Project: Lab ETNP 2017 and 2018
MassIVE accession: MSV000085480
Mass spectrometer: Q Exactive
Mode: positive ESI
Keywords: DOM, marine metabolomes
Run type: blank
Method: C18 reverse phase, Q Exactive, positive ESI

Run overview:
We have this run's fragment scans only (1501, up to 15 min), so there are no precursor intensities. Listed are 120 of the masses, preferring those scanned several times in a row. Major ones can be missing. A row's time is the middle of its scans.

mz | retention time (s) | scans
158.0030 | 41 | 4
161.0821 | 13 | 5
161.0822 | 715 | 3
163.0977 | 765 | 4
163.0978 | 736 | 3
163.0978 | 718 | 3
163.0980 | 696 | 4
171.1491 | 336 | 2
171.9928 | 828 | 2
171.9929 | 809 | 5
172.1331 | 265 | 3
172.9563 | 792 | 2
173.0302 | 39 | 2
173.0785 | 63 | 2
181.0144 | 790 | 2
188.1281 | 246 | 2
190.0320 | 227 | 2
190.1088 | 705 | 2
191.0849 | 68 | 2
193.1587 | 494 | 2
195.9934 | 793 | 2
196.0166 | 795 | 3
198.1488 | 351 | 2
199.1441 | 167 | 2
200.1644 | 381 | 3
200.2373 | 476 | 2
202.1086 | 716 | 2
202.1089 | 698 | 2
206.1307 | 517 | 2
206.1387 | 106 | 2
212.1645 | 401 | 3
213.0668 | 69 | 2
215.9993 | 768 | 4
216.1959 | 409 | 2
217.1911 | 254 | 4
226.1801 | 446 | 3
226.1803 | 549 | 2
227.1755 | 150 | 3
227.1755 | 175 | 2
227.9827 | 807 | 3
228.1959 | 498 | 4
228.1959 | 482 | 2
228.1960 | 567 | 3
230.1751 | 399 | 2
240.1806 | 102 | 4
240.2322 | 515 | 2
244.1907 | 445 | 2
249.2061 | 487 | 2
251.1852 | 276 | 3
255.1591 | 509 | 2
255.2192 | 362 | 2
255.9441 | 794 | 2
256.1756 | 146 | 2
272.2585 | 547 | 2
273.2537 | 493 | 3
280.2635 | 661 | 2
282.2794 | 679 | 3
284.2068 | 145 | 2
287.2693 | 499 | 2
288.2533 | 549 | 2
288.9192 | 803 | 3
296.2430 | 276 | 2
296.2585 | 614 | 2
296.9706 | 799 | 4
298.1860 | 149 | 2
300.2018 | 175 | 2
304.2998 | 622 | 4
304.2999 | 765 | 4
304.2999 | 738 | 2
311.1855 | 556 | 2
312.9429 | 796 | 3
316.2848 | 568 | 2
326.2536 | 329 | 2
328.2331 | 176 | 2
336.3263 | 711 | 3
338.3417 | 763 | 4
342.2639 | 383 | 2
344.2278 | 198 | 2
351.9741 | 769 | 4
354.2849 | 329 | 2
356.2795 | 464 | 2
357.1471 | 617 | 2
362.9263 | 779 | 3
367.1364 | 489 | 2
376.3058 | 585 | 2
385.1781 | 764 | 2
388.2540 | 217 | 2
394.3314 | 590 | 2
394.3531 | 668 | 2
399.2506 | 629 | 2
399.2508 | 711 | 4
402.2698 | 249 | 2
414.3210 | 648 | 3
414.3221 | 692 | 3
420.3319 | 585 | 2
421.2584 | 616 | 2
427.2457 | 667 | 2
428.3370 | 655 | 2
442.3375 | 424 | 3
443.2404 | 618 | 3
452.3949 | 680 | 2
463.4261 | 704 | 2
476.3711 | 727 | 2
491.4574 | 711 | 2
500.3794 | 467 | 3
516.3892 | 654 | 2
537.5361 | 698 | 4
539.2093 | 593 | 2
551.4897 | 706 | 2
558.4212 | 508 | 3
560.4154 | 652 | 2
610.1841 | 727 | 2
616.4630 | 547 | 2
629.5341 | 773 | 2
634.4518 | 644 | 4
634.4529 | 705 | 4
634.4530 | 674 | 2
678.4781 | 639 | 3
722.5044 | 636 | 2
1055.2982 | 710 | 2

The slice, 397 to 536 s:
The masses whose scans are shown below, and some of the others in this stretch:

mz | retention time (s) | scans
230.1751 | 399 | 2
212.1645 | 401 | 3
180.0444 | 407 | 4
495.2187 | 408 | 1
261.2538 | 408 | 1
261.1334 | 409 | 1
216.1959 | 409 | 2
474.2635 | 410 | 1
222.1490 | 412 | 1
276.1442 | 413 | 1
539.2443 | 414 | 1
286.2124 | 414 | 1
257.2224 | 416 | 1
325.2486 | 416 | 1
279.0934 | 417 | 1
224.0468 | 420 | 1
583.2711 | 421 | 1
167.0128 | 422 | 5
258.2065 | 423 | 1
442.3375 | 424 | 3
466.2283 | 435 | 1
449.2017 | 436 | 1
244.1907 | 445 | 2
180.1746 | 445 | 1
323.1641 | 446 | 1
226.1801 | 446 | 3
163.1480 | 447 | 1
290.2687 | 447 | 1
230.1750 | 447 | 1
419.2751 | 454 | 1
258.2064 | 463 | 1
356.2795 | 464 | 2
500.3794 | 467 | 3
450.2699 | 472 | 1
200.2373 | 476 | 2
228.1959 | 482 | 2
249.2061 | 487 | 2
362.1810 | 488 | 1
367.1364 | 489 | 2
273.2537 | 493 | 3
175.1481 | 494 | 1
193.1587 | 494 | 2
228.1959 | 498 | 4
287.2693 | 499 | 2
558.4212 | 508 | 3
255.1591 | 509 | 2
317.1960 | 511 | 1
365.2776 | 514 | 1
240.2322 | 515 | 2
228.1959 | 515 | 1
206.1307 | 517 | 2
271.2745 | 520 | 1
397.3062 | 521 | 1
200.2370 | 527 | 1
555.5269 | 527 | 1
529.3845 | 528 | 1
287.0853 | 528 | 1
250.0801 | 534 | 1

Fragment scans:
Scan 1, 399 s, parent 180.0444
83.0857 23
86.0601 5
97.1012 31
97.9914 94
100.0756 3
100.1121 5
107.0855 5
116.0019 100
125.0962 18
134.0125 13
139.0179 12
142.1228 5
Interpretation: Probably not a sample metabolite as such: calcium adduct ion, CaC6H10N3O+. This scan alone may not settle the call. (p = 0.88)

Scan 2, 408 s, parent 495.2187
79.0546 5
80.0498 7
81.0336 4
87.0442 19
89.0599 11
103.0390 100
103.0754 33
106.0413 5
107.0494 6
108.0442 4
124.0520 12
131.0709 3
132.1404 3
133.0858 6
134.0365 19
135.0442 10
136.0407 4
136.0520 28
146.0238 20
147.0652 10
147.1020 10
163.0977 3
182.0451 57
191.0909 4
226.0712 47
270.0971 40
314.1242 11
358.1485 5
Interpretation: Low-mass fragments fit 147.1020 C7H15O3+, 147.0652 C6H11O4+, 133.0858 C6H13O3+, 107.0494 C7H7O+, 103.0754 C5H11O2+, 103.0390 C4H7O3+, 89.0599 C4H9O2+, 87.0442 C4H7O2+, 80.0498 C5H6N+, 79.0546 C6H7+.

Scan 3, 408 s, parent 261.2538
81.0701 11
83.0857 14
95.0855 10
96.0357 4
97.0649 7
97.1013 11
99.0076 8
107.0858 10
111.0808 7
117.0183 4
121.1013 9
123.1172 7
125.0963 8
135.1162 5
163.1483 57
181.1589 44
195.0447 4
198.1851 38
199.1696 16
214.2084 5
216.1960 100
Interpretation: Ion formula probably C14H33N2O2+. (p = 0.53).
Annotated peaks:
  m/z 216.1960 C12H26NO2+
  m/z 198.1851 C12H24NO+
  m/z 135.1162 C10H15+
  m/z 125.0963 C8H13O+
  m/z 123.1172 C9H15+
  m/z 121.1013 C9H13+
  m/z 111.0808 C7H11O+
  m/z 107.0858 C8H11+
  m/z 97.1013 C7H13+
  m/z 97.0649 C6H9O+
  m/z 95.0855 C7H11+
  m/z 83.0857 C6H11+
  m/z 81.0701 C6H9+

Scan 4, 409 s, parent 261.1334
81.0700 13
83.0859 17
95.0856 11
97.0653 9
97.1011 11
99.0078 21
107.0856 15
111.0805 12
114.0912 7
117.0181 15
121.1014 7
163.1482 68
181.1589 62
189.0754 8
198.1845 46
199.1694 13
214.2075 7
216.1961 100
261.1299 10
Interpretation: The ion is C12H21O6+. This scan alone may not settle the call. Some main peaks are unassigned, so the spectrum may be mixed.

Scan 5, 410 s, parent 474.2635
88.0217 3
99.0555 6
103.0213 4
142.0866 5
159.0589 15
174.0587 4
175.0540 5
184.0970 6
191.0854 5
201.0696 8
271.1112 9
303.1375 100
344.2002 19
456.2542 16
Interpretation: Ion formula probably C22H40N3O6S+. (p = 0.51).
Annotated peaks:
  m/z 456.2542 C22H38N3O5S+
  m/z 344.2002 C16H30N3O3S+
  m/z 303.1375 C13H23N2O4S+
  m/z 271.1112 C12H19N2O3S+
  m/z 184.0970 C9H14NO3+
  m/z 159.0589 C6H11N2OS+
  m/z 142.0866 C7H12NO2+
  m/z 99.0555 C4H7N2O+

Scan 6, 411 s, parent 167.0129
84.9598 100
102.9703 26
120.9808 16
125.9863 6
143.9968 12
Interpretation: Reads as inorganic or metal-containing ion. (p = 0.80)

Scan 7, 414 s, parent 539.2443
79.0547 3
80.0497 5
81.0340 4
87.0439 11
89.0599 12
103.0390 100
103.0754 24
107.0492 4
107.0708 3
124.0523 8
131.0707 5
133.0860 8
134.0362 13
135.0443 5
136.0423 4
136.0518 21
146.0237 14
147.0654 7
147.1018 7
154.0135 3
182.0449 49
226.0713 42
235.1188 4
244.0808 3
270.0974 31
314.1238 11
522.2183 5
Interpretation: Low-mass fragments fit 147.1018 C7H15O3+, 147.0654 C6H11O4+, 133.0860 C6H13O3+, 131.0707 C6H11O3+, 103.0754 C5H11O2+, 103.0390 C4H7O3+, 89.0599 C4H9O2+, 87.0439 C4H7O2+.

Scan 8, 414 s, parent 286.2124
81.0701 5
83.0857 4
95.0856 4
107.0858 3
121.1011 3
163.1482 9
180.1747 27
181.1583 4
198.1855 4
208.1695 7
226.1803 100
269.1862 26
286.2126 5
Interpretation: Likely formula C14H27N3O3 ([M+H]+, ion C14H28N3O3+). (p = 0.91).
Annotated peaks:
  m/z 286.2126 C14H28N3O3+ precursor
  m/z 269.1862 C14H25N2O3+
  m/z 226.1803 C13H24NO2+
  m/z 208.1695 C13H22NO+
  m/z 181.1583 C12H21O+
  m/z 180.1747 C12H22N+
  m/z 163.1482 C12H19+
  m/z 81.0701 C6H9+

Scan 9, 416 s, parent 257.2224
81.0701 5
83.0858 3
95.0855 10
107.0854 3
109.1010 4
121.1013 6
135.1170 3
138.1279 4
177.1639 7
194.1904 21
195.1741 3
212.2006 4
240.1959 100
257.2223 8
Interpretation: Likely formula C14H28N2O2 ([M+H]+, ion C14H29N2O2+). (p = 0.80). Likely class: Fatty Acyls.
Annotated peaks:
  m/z 257.2223 C14H29N2O2+ precursor
  m/z 240.1959 C14H26NO2+
  m/z 212.2006 C13H26NO+
  m/z 194.1904 C13H24N+
  m/z 177.1639 C13H21+
  m/z 121.1013 C9H13+
  m/z 95.0855 C7H11+
  m/z 81.0701 C6H9+
Structure candidates, most likely first:
  tetradecanediamide, NC(=O)CCCCCCCCCCCCC(N)=O as [M+H]+: 44%
  13-cyanotridecanoic acid, N#CCCCCCCCCCCCCC(=O)O as [M+NH4]+: 7%
  something else: 49%

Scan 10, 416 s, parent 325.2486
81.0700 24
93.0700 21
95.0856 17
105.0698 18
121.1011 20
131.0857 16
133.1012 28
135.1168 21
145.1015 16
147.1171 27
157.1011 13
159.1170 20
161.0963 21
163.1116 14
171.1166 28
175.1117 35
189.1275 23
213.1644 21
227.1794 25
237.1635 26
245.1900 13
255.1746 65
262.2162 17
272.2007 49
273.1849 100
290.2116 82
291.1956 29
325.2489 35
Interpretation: Likely formula C18H32N2O3 ([M+H]+, ion C18H33N2O3+). This scan alone may not settle the call. (p = 0.71).
Annotated peaks:
  m/z 325.2489 C18H33N2O3+ precursor
  m/z 290.2116 C18H28NO2+
  m/z 272.2007 C18H26NO+
  m/z 262.2162 C17H28NO+
  m/z 245.1900 C17H25O+
  m/z 227.1794 C17H23+
  m/z 213.1644 C16H21+
  m/z 175.1117 C12H15O+
  m/z 171.1166 C13H15+
  m/z 163.1116 C11H15O+
  m/z 161.0963 C11H13O+
  m/z 159.1170 C12H15+
  m/z 157.1011 C12H13+
  m/z 147.1171 C11H15+
  m/z 145.1015 C11H13+
  m/z 135.1168 C10H15+
  m/z 133.1012 C10H13+
  m/z 131.0857 C10H11+
  m/z 121.1011 C9H13+
  m/z 105.0698 C8H9+
  m/z 95.0856 C7H11+
  m/z 93.0700 C7H9+
  m/z 81.0700 C6H9+

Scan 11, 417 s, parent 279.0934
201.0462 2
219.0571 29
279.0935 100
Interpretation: The ion is C18H16OP+.

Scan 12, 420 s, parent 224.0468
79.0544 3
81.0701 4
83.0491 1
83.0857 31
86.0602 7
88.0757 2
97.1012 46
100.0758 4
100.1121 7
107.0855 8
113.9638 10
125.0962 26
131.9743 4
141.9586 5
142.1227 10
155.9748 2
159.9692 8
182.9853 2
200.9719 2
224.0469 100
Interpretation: Low-mass fragments fit 107.0855 C8H11+, 86.0602 C4H8NO+, 81.0701 C6H9+, 79.0544 C6H7+.

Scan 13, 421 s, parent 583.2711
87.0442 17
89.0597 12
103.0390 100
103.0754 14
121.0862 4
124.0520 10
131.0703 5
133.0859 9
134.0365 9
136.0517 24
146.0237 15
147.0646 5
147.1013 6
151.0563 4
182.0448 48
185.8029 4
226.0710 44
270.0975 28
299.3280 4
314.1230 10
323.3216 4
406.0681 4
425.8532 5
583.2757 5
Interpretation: Low-mass fragments fit 147.1013 C7H15O3+, 133.0859 C6H13O3+, 103.0754 C5H11O2+, 103.0390 C4H7O3+, 89.0597 C4H9O2+, 87.0442 C4H7O2+.

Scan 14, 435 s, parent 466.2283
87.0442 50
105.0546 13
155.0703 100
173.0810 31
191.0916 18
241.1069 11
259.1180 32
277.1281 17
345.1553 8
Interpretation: [M+NH4]+ of C20H32O11, probably CC(O)CC(=O)OC(C)CC(=O)OC(C)CC(=O)OC(C)CC(=O)OC(C)CC(=O)O. (p = 0.74). Likely class: Carboxylic acids and derivatives.
Annotated peaks:
  m/z 345.1553 C16H25O8+
  m/z 277.1281 C12H21O7+
  m/z 259.1180 C12H19O6+
  m/z 241.1069 C12H17O5+
  m/z 191.0916 C8H15O5+
  m/z 173.0810 C8H13O4+
  m/z 155.0703 C8H11O3+
  m/z 105.0546 C4H9O3+
  m/z 87.0442 C4H7O2+
Structure candidates for C20H32O11 [M+NH4]+, most likely first:
  CC(O)CC(=O)OC(C)CC(=O)OC(C)CC(=O)OC(C)CC(=O)OC(C)CC(=O)O: 74%
  something else: 26%

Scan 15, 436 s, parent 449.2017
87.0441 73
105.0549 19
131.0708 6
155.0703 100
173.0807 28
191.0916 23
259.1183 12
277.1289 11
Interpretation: Appears at about the same time as scan 14, and together they fit one molecule, C20H32O11, as [M+NH4]+ there and [M+H]+ here. [M+H]+ of C20H32O11; best candidate, uncertain: CC(O)CC(=O)OC(C)CC(=O)OC(C)CC(=O)OC(C)CC(=O)OC(C)CC(=O)O. (p = 0.52). Likely class: Carboxylic acids and derivatives.
Annotated peaks:
  m/z 277.1289 C12H21O7+
  m/z 259.1183 C12H19O6+
  m/z 191.0916 C8H15O5+
  m/z 173.0807 C8H13O4+
  m/z 155.0703 C8H11O3+
  m/z 131.0708 C6H11O3+
  m/z 105.0549 C4H9O3+
  m/z 87.0441 C4H7O2+
Structure candidates, most likely first:
  CC(O)CC(=O)OC(C)CC(=O)OC(C)CC(=O)OC(C)CC(=O)OC(C)CC(=O)O as [M+H]+: 52%
  CC(O)CC(=O)OC(C)CC(=O)OCC(OC(=O)CC(C)OC(=O)CC(C)O)C(O)CO as [M+H-H2O]+: 6%
  CC(O)CC(=O)OC(C)CC(=O)OCC(O)C(O)COC(=O)CC(C)OC(=O)CC(C)O as [M+H-H2O]+: 5%
  CC(O)CC(=O)OC(C)CC(=O)OC(CO)C(CO)OC(=O)CC(C)OC(=O)CC(C)O as [M+H-H2O]+: 5%
  CC(O)CC(=O)OCC(OC(=O)CC(C)O)C(COC(=O)CC(C)O)OC(=O)CC(C)O as [M+H-H2O]+: 4%
  something else: 28%

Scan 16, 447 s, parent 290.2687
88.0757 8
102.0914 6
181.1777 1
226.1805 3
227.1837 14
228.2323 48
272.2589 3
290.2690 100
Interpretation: Likely formula C16H35NO3 ([M+H]+, ion C16H36NO3+). (p = 0.78).
Annotated peaks:
  m/z 290.2690 C16H36NO3+ precursor
  m/z 272.2589 C16H34NO2+
  m/z 228.2323 C14H30NO+
  m/z 102.0914 C5H12NO+
  m/z 88.0757 C4H10NO+
Structure candidates for C16H35NO3 [M+H]+, most likely first:
  N,N-bis(2-hydroxyethyl)dodecan-1-amine oxide, CCCCCCCCCCCC[N+]([O-])(CCO)CCO: 23%
  2-[decyl-[2-(2-hydroxyethoxy)ethyl]amino]ethanol, CCCCCCCCCCN(CCO)CCOCCO: 21%
  1-[bis(2-hydroxyethyl)amino]dodecan-2-ol, CCCCCCCCCCC(O)CN(CCO)CCO: 5%
  something else: 51%

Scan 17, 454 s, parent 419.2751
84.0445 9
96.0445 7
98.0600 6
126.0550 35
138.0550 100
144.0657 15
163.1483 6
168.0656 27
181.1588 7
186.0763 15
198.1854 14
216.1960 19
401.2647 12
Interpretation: Likely formula C20H38N2O7 ([M+H]+, ion C20H39N2O7+). (p = 0.98).
Annotated peaks:
  m/z 401.2647 C20H37N2O6+
  m/z 216.1960 C12H26NO2+
  m/z 198.1854 C12H24NO+
  m/z 186.0763 C8H12NO4+
  m/z 181.1588 C12H21O+
  m/z 168.0656 C8H10NO3+
  m/z 163.1483 C12H19+
  m/z 144.0657 C6H10NO3+
  m/z 138.0550 C7H8NO2+
  m/z 126.0550 C6H8NO2+
  m/z 98.0600 C5H8NO+
  m/z 96.0445 C5H6NO+
  m/z 84.0445 C4H6NO+

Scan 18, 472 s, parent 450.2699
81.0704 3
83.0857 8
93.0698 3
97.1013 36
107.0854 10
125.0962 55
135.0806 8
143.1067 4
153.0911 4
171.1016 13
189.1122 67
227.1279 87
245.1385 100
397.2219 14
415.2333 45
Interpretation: Ion formula probably C21H40NO9+.
Annotated peaks:
  m/z 415.2333 C21H35O8+
  m/z 397.2219 C21H33O7+
  m/z 245.1385 C12H21O5+
  m/z 227.1279 C12H19O4+
  m/z 189.1122 C9H17O4+
  m/z 171.1016 C9H15O3+
  m/z 153.0911 C9H13O2+
  m/z 135.0806 C9H11O+
  m/z 125.0962 C8H13O+
  m/z 107.0854 C8H11+
  m/z 97.1013 C7H13+
  m/z 83.0857 C6H11+

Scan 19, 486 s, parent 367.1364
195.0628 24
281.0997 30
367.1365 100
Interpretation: The ion is C16H24NaO8+. (p = 0.97).
Annotated peaks:
  m/z 367.1365 C16H24NaO8+ precursor
  m/z 281.0997 C12H18NaO6+
  m/z 195.0628 C8H12NaO4+

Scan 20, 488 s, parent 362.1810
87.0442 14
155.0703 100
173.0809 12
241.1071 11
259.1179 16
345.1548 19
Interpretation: [M+NH4]+ of C16H24O8; best candidate, uncertain: CC1CC(=O)OC(C)CC(=O)OC(C)CC(=O)OC(C)CC(=O)O1. (p = 0.60).
Annotated peaks:
  m/z 345.1548 C16H25O8+
  m/z 259.1179 C12H19O6+
  m/z 241.1071 C12H17O5+
  m/z 173.0809 C8H13O4+
  m/z 155.0703 C8H11O3+
  m/z 87.0442 C4H7O2+
Structure candidates for C16H24O8 [M+NH4]+, most likely first:
  CC1CC(=O)OC(C)CC(=O)OC(C)CC(=O)OC(C)CC(=O)O1: 60%
  something else: 40%

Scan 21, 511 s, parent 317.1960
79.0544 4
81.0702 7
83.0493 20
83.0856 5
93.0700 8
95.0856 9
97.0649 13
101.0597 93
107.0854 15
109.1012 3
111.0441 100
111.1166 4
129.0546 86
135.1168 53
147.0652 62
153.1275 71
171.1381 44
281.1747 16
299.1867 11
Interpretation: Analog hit: 3-hydroxydecanoyl glutamic acid | CCCCCCCC(O)CC(=O)NC(CCC(=O)O)C(=O)O | [M+H]+ | delta -0.9952 | +CH -N. Ion C16H29O6+, neutral C16H28O6. The formula is firmer than the structure.
Annotated peaks:
  m/z 281.1747 C16H25O4+
  m/z 153.1275 C10H17O+
  m/z 147.0652 C6H11O4+
  m/z 135.1168 C10H15+
  m/z 129.0546 C6H9O3+
  m/z 109.1012 C8H13+
  m/z 107.0854 C8H11+
  m/z 101.0597 C5H9O2+
  m/z 97.0649 C6H9O+
  m/z 95.0856 C7H11+
  m/z 93.0700 C7H9+
  m/z 83.0856 C6H11+
  m/z 83.0493 C5H7O+
  m/z 81.0702 C6H9+
  m/z 79.0544 C6H7+

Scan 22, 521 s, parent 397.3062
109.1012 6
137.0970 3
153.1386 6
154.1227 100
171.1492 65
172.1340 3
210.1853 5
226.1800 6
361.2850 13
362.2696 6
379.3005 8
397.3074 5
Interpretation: Likely formula C22H40N2O4 ([M+H]+, ion C22H41N2O4+). (p = 0.85). Likely class: Fatty Acyls.
Annotated peaks:
  m/z 397.3074 C22H41N2O4+ precursor
  m/z 362.2696 C22H36NO3+
  m/z 361.2850 C22H37N2O2+
  m/z 226.1800 C13H24NO2+
  m/z 210.1853 C13H24NO+
  m/z 171.1492 C9H19N2O+
  m/z 154.1227 C9H16NO+
  m/z 153.1386 C9H17N2+
  m/z 109.1012 C8H13+
Structure candidates for C22H40N2O4 [M+H]+, most likely first:
  NC(=O)CC1(CNC(=O)CCCCCCCCCCCC(=O)O)CCCCC1 (in silico): 11%
  something else: 89%

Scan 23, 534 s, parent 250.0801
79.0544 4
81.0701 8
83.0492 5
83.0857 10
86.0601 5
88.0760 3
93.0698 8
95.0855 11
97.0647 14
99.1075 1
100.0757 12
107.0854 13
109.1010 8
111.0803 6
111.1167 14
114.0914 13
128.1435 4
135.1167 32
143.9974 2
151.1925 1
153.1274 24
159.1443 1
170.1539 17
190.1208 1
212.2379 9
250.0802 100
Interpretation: Low-mass fragments fit 114.0914 C6H12NO+, 111.0803 C7H11O+, 100.0757 C5H10NO+, 97.0647 C6H9O+, 88.0760 C4H10NO+, 86.0601 C4H8NO+, 83.0492 C5H7O+.

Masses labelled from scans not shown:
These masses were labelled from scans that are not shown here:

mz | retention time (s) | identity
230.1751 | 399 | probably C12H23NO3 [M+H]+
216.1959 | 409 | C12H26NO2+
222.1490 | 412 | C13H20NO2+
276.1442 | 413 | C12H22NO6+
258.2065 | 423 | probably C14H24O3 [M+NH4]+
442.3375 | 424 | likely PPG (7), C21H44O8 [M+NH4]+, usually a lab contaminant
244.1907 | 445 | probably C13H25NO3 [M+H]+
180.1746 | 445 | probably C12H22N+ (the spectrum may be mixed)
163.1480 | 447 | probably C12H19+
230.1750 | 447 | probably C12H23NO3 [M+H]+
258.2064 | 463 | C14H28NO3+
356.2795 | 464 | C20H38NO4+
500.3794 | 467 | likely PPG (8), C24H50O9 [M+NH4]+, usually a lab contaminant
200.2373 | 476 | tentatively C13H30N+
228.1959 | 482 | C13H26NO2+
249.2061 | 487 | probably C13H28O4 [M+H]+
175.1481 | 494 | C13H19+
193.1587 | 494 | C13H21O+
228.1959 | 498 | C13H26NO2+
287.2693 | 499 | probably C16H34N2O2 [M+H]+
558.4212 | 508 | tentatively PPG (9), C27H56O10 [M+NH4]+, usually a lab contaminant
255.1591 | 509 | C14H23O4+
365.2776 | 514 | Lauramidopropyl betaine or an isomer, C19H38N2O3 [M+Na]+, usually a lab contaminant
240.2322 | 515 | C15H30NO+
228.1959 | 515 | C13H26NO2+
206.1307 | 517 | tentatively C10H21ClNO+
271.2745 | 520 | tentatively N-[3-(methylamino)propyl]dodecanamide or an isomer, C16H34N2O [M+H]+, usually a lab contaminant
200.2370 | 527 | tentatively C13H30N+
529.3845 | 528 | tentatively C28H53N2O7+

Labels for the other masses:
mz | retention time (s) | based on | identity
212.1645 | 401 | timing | probably [M+H-H2O]+ of the molecule that gives 230.1751 (C12H23NO3)
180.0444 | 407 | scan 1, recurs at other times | probably a calcium adduct ion (perhaps background, or a peak's tail)
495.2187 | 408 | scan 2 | unknown
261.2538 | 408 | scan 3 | tentatively C14H33N2O2+
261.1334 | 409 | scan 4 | probably C12H21O6+ (the spectrum may be mixed)
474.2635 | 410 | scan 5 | tentatively C22H40N3O6S+
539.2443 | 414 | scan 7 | unknown
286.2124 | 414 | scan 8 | probably C14H27N3O3 [M+H]+
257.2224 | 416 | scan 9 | probably C14H28N2O2 [M+H]+
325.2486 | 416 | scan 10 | probably C18H32N2O3 [M+H]+
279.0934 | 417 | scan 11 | probably C18H16OP+
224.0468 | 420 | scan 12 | unknown
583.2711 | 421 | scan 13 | unknown
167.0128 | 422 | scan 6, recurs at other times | probably an inorganic or metal-containing ion (perhaps background, or a peak's tail)
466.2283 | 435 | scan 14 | likely CC(O)CC(=O)OC(C)CC(=O)OC(C)CC(=O)OC(C)CC(=O)OC(C)CC(=O)O, C20H32O11 [M+NH4]+
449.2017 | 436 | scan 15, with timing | probably [M+H]+ of the molecule that gives 466.2283 (C20H32O11)
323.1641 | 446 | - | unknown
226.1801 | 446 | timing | probably [M+H-H2O]+ of the molecule that gives 244.1907 (C13H25NO3)
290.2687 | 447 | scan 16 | probably C16H35NO3 [M+H]+
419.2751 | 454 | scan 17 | probably C20H38N2O7 [M+H]+
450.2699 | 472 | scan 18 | tentatively C21H40NO9+
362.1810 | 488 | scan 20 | tentatively CC1CC(=O)OC(C)CC(=O)OC(C)CC(=O)OC(C)CC(=O)O1, C16H24O8 [M+NH4]+
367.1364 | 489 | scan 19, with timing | probably [M+Na]+ of the molecule that gives 362.1810 (tentatively CC1CC(=O)OC(C)CC(=O)OC(C)CC(=O)OC(C)CC(=O)O1)
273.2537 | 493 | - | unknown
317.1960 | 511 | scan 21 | probably C16H28O6 [M+H]+
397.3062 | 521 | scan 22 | probably C22H40N2O4 [M+H]+
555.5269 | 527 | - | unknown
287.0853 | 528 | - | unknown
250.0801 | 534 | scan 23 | unknown

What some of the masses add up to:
- At 399 s, 2 masses probably come from one molecule, C12H23NO3: 230.1751 [M+H]+ and 212.1645 [M+H-H2O]+.
- At 435 s, 2 masses probably come from one molecule, likely CC(O)CC(=O)OC(C)CC(=O)OC(C)CC(=O)OC(C)CC(=O)OC(C)CC(=O)O (C20H32O11): 466.2283 [M+NH4]+ and 449.2017 [M+H]+.
- At 445 s, 2 masses probably come from one molecule, C13H25NO3: 244.1907 [M+H]+ and 226.1801 [M+H-H2O]+.
- At 488 s, 2 masses probably come from one molecule, tentatively CC1CC(=O)OC(C)CC(=O)OC(C)CC(=O)OC(C)CC(=O)O1 (C16H24O8): 362.1810 [M+NH4]+ and 367.1364 [M+Na]+.